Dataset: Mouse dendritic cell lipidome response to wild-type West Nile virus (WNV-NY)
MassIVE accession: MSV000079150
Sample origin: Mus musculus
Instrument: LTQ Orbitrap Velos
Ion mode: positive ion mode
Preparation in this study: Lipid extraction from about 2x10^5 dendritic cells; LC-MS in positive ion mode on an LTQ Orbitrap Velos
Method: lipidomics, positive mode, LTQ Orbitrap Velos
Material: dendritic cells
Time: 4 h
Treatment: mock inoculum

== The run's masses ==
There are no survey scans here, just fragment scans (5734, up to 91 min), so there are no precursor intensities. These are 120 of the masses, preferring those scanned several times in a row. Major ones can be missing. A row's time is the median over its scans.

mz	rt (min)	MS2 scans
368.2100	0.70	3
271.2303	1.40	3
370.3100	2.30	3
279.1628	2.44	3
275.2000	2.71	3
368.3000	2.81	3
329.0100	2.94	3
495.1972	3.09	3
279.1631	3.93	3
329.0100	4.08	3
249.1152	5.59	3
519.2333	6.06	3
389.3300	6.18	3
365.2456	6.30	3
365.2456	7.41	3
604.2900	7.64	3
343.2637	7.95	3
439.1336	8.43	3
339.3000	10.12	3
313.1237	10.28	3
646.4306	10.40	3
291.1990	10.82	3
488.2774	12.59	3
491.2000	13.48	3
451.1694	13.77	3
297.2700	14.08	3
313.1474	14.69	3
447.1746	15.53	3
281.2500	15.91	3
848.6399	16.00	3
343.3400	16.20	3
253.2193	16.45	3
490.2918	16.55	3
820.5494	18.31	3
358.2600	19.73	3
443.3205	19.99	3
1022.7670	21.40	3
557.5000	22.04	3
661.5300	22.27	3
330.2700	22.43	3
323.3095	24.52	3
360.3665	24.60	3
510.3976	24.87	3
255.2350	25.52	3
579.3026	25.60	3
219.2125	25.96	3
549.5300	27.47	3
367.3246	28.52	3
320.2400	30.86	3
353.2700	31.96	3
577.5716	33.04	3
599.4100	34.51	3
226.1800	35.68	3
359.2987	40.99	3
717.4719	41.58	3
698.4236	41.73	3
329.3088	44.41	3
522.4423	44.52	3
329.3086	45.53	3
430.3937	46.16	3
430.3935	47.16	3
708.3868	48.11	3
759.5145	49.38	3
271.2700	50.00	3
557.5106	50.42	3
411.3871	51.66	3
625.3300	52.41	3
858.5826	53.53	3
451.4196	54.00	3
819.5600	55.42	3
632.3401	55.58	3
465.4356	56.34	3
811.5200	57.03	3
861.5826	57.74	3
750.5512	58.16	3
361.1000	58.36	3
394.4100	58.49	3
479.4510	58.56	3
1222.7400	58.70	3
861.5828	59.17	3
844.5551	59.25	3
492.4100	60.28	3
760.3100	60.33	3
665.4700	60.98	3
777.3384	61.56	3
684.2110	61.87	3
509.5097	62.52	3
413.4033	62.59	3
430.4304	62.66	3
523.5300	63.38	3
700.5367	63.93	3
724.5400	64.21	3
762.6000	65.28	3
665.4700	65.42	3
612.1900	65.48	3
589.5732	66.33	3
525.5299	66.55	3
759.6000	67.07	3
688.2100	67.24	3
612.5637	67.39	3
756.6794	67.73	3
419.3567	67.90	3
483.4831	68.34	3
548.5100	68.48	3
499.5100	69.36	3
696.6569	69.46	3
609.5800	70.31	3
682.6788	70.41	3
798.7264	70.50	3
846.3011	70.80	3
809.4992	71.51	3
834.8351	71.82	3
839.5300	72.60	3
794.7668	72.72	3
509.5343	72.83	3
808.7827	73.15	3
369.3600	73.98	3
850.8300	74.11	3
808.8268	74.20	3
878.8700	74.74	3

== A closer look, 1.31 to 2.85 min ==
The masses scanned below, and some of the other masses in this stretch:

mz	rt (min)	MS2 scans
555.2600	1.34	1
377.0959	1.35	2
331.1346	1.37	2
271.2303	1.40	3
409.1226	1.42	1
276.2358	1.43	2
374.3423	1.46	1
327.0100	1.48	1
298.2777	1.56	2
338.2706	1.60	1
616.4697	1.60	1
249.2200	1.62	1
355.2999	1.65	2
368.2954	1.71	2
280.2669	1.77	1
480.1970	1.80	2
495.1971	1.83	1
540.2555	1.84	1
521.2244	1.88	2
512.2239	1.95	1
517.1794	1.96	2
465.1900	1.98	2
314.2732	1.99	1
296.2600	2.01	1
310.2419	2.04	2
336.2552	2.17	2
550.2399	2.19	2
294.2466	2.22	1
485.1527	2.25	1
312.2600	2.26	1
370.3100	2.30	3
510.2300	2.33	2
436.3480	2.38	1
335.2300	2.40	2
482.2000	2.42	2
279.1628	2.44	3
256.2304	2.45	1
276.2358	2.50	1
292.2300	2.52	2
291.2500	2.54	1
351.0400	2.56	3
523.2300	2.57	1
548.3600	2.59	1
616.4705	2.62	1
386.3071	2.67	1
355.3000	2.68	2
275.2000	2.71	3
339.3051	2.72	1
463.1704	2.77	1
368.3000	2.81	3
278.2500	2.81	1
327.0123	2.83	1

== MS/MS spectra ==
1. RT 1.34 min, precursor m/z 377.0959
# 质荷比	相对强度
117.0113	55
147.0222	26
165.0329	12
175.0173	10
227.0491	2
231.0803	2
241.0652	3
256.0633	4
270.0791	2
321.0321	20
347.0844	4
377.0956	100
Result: Likely calcium adduct ion: CaC17H21O7+.

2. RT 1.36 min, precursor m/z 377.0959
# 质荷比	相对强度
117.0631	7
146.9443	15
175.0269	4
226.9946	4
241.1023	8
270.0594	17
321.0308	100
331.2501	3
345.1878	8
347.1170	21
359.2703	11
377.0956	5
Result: Likely calcium adduct ion: CaC17H21O7+. This scan alone may not settle the call.

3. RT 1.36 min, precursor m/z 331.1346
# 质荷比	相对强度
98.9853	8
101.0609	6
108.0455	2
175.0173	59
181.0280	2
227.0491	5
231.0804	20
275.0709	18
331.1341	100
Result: Ion formula probably C15H24O6P+.
Ranked candidates for C15H23O6P [M+H]+:
CCCCOP(=O)(OCC1(CO)COC1)Oc1ccccc1 (in silico) (15%)
something else (85%)
Fragment ions:
98.9853: H4O4P+
101.0609: C5H9O2+
175.0173: C6H8O4P+
227.0491: C10H12O4P+
231.0804: C10H16O4P+
275.0709: C11H16O6P+
331.1341: precursor

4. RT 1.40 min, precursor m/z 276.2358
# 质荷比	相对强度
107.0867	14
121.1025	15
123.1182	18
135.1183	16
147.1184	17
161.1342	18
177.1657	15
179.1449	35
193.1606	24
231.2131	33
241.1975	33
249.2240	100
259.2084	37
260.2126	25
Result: Composition C18H30NO+; not identified further. This scan alone may not settle the call.
Fragment ions:
107.0867: C8H11+
121.1025: C9H13+
123.1182: C9H15+
135.1183: C10H15+
147.1184: C11H15+
161.1342: C12H17+
177.1657: C13H21+
179.1449: C12H19O+
193.1606: C13H21O+
231.2131: C17H27+
241.1975: C18H25+
249.2240: C17H29O+
259.2084: C18H27O+

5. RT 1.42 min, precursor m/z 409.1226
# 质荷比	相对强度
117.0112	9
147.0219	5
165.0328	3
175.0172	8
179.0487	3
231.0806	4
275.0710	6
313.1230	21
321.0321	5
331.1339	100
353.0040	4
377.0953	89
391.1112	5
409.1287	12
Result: Likely metal adduct ion.

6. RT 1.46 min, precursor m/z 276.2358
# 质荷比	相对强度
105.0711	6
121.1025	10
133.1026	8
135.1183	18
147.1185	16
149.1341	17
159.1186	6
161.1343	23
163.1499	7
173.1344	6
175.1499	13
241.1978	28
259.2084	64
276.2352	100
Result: Composition C18H30NO+; not identified further.
Fragment ions:
105.0711: C8H9+
121.1025: C9H13+
133.1026: C10H13+
135.1183: C10H15+
147.1185: C11H15+
149.1341: C11H17+
159.1186: C12H15+
161.1343: C12H17+
163.1499: C12H19+
173.1344: C13H17+
175.1499: C13H19+
241.1978: C18H25+
259.2084: C18H27O+
276.2352: precursor

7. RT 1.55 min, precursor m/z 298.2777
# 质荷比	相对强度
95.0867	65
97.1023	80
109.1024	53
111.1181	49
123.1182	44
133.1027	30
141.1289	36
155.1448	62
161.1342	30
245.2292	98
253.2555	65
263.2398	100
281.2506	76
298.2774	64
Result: Composition C18H36NO2+; not identified further.
Ranked candidates for C18H35NO2 [M+H]+:
10-oxooctadecanamide, CCCCCCCCC(=O)CCCCCCCCC(N)=O (25%)
8-(3-octyloxiran-2-yl)octanamide, CCCCCCCCC1OC1CCCCCCCC(N)=O (8%)
something else (67%)
Fragment ions:
95.0867: C7H11+
97.1023: C7H13+
109.1024: C8H13+
111.1181: C8H15+
123.1182: C9H15+
133.1027: C10H13+
141.1289: C9H17O+
155.1448: C10H19O+
161.1342: C12H17+
245.2292: C18H29+
253.2555: C17H33O+
263.2398: C18H31O+
281.2506: C18H33O2+
298.2774: precursor

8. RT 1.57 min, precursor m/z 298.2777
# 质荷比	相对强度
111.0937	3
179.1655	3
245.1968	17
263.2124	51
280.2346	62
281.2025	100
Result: Composition C18H36NO2+; not identified further. This scan alone may not settle the call. Much of the strong signal is not assigned to this ion.

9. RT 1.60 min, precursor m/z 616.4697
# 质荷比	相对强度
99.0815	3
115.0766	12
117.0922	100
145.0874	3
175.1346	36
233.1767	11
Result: PPG (10), CC(O)COC(C)COC(C)COC(C)COC(C)COC(C)COC(C)COC(C)COC(C)COC(C)CO or a close isomer (C30H62O11, [M+NH4]+). Class: Organooxygen compounds.
Ranked candidates for C30H62O11 [M+NH4]+:
PPG (10), CC(O)COC(C)COC(C)COC(C)COC(C)COC(C)COC(C)COC(C)COC(C)COC(C)CO (24%)
CC(O)COC(C)COC(C)COC(C)COC(C)COCC(C)OCC(C)OCC(C)OCC(C)OCC(C)O (10%)
something else (66%)
Fragment ions:
115.0766: C6H11O2+
117.0922: C6H13O2+
175.1346: C9H19O3+
233.1767: C12H25O4+

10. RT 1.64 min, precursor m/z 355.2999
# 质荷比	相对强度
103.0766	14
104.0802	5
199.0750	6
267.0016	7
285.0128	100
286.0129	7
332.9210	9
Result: Likely siloxane background ion.

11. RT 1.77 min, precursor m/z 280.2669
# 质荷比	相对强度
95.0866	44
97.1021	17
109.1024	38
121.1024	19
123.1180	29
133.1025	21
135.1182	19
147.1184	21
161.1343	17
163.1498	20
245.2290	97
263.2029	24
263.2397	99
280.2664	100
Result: Ion C18H34NO+, likely [M+H]+ of C18H33NO; structure open.
Fragment ions:
95.0866: C7H11+
97.1021: C7H13+
109.1024: C8H13+
121.1024: C9H13+
123.1180: C9H15+
133.1025: C10H13+
135.1182: C10H15+
147.1184: C11H15+
163.1498: C12H19+
245.2290: C18H29+
263.2397: C18H31O+
280.2664: precursor

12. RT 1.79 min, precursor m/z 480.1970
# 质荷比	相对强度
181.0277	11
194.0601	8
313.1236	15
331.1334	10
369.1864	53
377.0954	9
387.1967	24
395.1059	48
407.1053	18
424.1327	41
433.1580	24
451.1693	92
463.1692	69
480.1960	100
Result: Tentative formulas, best first: C29H26N3O4+, score 0.32; C24H31N3NaO4S+, score 0.18. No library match.

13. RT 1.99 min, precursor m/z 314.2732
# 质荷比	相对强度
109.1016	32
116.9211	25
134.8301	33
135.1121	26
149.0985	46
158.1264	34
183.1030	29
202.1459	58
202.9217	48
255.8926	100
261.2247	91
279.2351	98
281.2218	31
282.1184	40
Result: Ion formula probably C18H36NO3+. This scan alone may not settle the call.

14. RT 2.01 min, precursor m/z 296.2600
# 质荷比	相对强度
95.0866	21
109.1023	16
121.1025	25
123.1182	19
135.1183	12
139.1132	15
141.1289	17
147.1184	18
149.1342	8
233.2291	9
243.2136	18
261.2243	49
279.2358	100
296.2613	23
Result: Composition C18H34NO2+; not identified further.
Fragment ions:
95.0866: C7H11+
109.1023: C8H13+
121.1025: C9H13+
123.1182: C9H15+
135.1183: C10H15+
139.1132: C9H15O+
141.1289: C9H17O+
147.1184: C11H15+
149.1342: C11H17+
233.2291: C17H29+
243.2136: C18H27+
261.2243: C18H29O+
279.2358: C18H31O2+
296.2613: precursor

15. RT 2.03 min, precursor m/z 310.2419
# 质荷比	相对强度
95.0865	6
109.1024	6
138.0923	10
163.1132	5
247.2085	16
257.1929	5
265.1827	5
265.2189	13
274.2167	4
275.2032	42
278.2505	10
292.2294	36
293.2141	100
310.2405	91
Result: Composition C18H32NO3+; not identified further.
Fragment ions:
95.0865: C7H11+
109.1024: C8H13+
138.0923: C8H12NO+
163.1132: C11H15O+
247.2085: C17H27O+
257.1929: C18H25O+
265.1827: C16H25O3+
265.2189: C17H29O2+
275.2032: C18H27O2+
292.2294: C18H30NO2+
293.2141: C18H29O3+
310.2405: precursor

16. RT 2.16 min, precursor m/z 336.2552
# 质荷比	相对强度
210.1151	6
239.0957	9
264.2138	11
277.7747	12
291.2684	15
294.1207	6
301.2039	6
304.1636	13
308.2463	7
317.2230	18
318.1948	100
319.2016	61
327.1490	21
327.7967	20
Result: Ion formula probably C20H34NO3+. This scan alone may not settle the call. Much of the strong signal is not assigned to this ion.

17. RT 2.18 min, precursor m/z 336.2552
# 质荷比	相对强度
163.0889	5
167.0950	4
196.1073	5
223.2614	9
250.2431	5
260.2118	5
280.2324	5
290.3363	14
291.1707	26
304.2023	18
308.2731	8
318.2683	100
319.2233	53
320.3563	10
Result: Ion formula probably C20H34NO3+. Much of the strong signal is not assigned to this ion.

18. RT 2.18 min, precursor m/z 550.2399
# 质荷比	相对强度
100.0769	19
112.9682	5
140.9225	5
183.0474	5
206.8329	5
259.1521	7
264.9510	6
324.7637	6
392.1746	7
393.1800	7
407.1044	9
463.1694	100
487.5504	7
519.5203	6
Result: [M+Na]+ of C28H37N3O5S; a weak lead is CC(C)CC(NC(=O)N1CCOCC1)C(=O)NC(C=CS(=O)(=O)c1ccccc1)CCc1ccccc1 or something close to it.
Fragment ions:
100.0769: C5H10NO+
112.9682: C2H2NaO2S+
183.0474: C7H12NaO2S+
463.1694: C24H28N2NaO4S+

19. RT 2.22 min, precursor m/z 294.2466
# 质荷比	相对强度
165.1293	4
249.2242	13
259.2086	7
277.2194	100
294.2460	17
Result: Composition C18H32NO2+; not identified further.
Fragment ions:
249.2242: C17H29O+
259.2086: C18H27O+
277.2194: C18H29O2+
294.2460: precursor

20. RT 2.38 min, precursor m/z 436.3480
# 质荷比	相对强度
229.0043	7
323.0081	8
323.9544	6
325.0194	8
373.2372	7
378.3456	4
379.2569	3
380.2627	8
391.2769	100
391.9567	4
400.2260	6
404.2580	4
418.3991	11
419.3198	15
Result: Tentative formulas, best first: C26H46NO4+, score 0.13. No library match.

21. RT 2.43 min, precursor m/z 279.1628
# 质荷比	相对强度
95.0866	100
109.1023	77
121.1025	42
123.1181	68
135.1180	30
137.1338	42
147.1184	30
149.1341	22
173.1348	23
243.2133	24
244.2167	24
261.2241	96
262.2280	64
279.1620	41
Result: Ion C16H23O4+, likely [M+H]+ of C16H22O4; structure open.
Fragment ions:
95.0866: C7H11+
109.1023: C8H13+
121.1025: C9H13+
123.1181: C9H15+
135.1180: C10H15+
137.1338: C10H17+
147.1184: C11H15+
149.1341: C11H17+
173.1348: C13H17+
279.1620: precursor

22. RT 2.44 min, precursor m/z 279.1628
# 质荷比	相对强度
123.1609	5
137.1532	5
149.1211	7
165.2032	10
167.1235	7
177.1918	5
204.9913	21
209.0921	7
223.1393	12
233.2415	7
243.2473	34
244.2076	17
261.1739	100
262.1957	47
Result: Composition C16H23O4+; not identified further. This scan alone may not settle the call. Much of the strong signal is not assigned to this ion.

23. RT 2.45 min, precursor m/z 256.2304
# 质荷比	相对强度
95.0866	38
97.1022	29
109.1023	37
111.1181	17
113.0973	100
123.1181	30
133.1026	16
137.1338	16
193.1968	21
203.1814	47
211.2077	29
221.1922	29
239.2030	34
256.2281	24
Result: Composition C15H30NO2+; not identified further.
Fragment ions:
95.0866: C7H11+
97.1022: C7H13+
109.1023: C8H13+
111.1181: C8H15+
113.0973: C7H13O+
123.1181: C9H15+
133.1026: C10H13+
137.1338: C10H17+
193.1968: C14H25+
203.1814: C15H23+
211.2077: C14H27O+
221.1922: C15H25O+
239.2030: C15H27O2+
256.2281: precursor

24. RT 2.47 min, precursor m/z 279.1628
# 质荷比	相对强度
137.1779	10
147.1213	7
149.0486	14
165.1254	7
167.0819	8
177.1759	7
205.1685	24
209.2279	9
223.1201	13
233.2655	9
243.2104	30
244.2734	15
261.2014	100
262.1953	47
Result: Composition C16H23O4+; not identified further. This scan alone may not settle the call. Much of the strong signal is not assigned to this ion.

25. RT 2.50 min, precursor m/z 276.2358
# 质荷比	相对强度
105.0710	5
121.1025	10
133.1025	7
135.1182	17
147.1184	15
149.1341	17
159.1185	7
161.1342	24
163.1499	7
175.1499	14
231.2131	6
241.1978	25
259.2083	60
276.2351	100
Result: Composition C18H30NO+; not identified further.
Fragment ions:
105.0710: C8H9+
121.1025: C9H13+
133.1025: C10H13+
135.1182: C10H15+
147.1184: C11H15+
149.1341: C11H17+
159.1185: C12H15+
161.1342: C12H17+
163.1499: C12H19+
175.1499: C13H19+
231.2131: C17H27+
241.1978: C18H25+
259.2083: C18H27O+
276.2351: precursor

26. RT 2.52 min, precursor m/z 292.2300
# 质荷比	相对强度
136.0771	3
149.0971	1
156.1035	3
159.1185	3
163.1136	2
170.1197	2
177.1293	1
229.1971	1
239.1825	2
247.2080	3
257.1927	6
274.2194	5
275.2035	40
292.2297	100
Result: Composition C18H30NO2+; not identified further.
Fragment ions:
136.0771: C8H10NO+
156.1035: C8H14NO2+
159.1185: C12H15+
163.1136: C11H15O+
170.1197: C9H16NO2+
239.1825: C18H23+
247.2080: C17H27O+
257.1927: C18H25O+
274.2194: C18H28NO+
275.2035: C18H27O2+
292.2297: precursor

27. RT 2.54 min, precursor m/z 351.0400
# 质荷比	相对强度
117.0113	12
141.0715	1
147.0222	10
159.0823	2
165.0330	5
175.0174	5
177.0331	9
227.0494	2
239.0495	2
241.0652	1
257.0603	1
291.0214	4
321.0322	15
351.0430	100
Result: Likely calcium adduct ion: CaC14H15O8+.

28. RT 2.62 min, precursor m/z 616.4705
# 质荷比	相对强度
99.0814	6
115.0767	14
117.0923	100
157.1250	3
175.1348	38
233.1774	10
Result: PPG (10), CC(O)COC(C)COC(C)COC(C)COC(C)COC(C)COC(C)COC(C)COC(C)COC(C)CO or a close isomer (C30H62O11, [M+NH4]+). Class: Organooxygen compounds.
Ranked candidates for C30H62O11 [M+NH4]+:
PPG (10), CC(O)COC(C)COC(C)COC(C)COC(C)COC(C)COC(C)COC(C)COC(C)COC(C)CO (35%)
CC(O)COC(C)COC(C)COC(C)COC(C)COCC(C)OCC(C)OCC(C)OCC(C)OCC(C)O (10%)
something else (55%)
Fragment ions:
99.0814: C6H11O+
115.0767: C6H11O2+
117.0923: C6H13O2+
175.1348: C9H19O3+
233.1774: C12H25O4+

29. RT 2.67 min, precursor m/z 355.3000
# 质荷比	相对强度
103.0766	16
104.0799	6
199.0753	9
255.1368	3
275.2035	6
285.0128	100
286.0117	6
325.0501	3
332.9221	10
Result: Likely siloxane background ion.

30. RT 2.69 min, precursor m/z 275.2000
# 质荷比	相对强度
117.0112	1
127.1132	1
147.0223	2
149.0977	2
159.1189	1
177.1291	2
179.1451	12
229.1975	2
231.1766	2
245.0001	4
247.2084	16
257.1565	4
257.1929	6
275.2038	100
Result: Ion formula probably C18H27O2+.
Fragment ions:
127.1132: C8H15O+
149.0977: C10H13O+
159.1189: C12H15+
177.1291: C12H17O+
179.1451: C12H19O+
229.1975: C17H25+
231.1766: C16H23O+
247.2084: C17H27O+
257.1929: C18H25O+
275.2038: precursor

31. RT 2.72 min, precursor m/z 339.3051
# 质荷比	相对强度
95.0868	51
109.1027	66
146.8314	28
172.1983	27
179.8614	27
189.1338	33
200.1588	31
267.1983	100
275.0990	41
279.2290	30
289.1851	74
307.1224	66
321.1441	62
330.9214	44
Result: By mass alone: 109.1027 C8H13+, 95.0868 C7H11+. No formula scored well. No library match.

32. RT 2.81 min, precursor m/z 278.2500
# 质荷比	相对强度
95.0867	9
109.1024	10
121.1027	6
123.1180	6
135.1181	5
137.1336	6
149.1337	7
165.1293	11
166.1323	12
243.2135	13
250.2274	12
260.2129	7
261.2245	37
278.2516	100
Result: Composition C18H32NO+; not identified further.
Fragment ions:
95.0867: C7H11+
109.1024: C8H13+
121.1027: C9H13+
123.1180: C9H15+
135.1181: C10H15+
137.1336: C10H17+
149.1337: C11H17+
165.1293: C11H17O+
243.2135: C18H27+
261.2245: C18H29O+
278.2516: precursor

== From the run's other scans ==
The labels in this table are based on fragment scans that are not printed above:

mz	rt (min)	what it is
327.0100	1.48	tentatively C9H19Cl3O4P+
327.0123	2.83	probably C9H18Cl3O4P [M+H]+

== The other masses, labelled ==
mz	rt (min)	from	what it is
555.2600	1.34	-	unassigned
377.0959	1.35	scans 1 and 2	probably a calcium adduct ion
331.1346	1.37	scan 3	tentatively C15H24O6P+
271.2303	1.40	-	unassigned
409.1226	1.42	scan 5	probably a metal adduct ion
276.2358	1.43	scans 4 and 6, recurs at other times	probably C18H30NO+ (perhaps background, or a peak's tail)
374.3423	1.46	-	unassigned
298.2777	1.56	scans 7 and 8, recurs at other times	C18H36NO2+ (perhaps background, or a peak's tail)
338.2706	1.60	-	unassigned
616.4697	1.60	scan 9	PPG (10) or an isomer, C30H62O11 [M+NH4]+, usually a lab contaminant
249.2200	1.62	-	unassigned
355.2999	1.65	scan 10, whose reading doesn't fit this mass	unassigned
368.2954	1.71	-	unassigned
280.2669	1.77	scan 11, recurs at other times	probably C18H33NO [M+H]+ (perhaps background, or a peak's tail)
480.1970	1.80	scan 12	unassigned
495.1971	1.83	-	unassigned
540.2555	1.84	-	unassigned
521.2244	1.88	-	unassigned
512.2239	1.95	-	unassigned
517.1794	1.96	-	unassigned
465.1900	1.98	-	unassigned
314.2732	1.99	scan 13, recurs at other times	tentatively C18H36NO3+ (perhaps background, or a peak's tail)
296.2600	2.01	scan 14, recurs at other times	C18H34NO2+ (perhaps background, or a peak's tail)
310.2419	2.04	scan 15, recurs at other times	C18H32NO3+ (perhaps background, or a peak's tail)
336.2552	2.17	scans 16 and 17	tentatively C20H34NO3+ (the spectrum may be mixed)
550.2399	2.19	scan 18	tentatively CC(C)CC(NC(=O)N1CCOCC1)C(=O)NC(C=CS(=O)(=O)c1ccccc1)CCc1ccccc1 or an isomer, C28H37N3O5S [M+Na]+
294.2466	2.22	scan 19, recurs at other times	C18H32NO2+ (perhaps background, or a peak's tail)
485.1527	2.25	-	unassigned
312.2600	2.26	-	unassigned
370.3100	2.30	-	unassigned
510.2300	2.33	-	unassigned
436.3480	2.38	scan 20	unassigned
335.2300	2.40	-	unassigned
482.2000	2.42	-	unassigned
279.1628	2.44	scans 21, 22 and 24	probably C16H22O4 [M+H]+
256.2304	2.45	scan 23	C15H30NO2+
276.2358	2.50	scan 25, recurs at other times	C18H30NO+ (perhaps background, or a peak's tail)
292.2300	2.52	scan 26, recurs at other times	C18H30NO2+ (perhaps background, or a peak's tail)
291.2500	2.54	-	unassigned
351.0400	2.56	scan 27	probably a calcium adduct ion
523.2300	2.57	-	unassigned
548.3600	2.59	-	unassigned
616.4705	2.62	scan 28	PPG (10) or an isomer, C30H62O11 [M+NH4]+, usually a lab contaminant
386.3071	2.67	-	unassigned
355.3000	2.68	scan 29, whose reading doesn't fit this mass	unassigned
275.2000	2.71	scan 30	tentatively C18H27O2+
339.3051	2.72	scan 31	unassigned
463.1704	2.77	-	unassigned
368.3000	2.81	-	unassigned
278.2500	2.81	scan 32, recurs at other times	C18H32NO+ (perhaps background, or a peak's tail)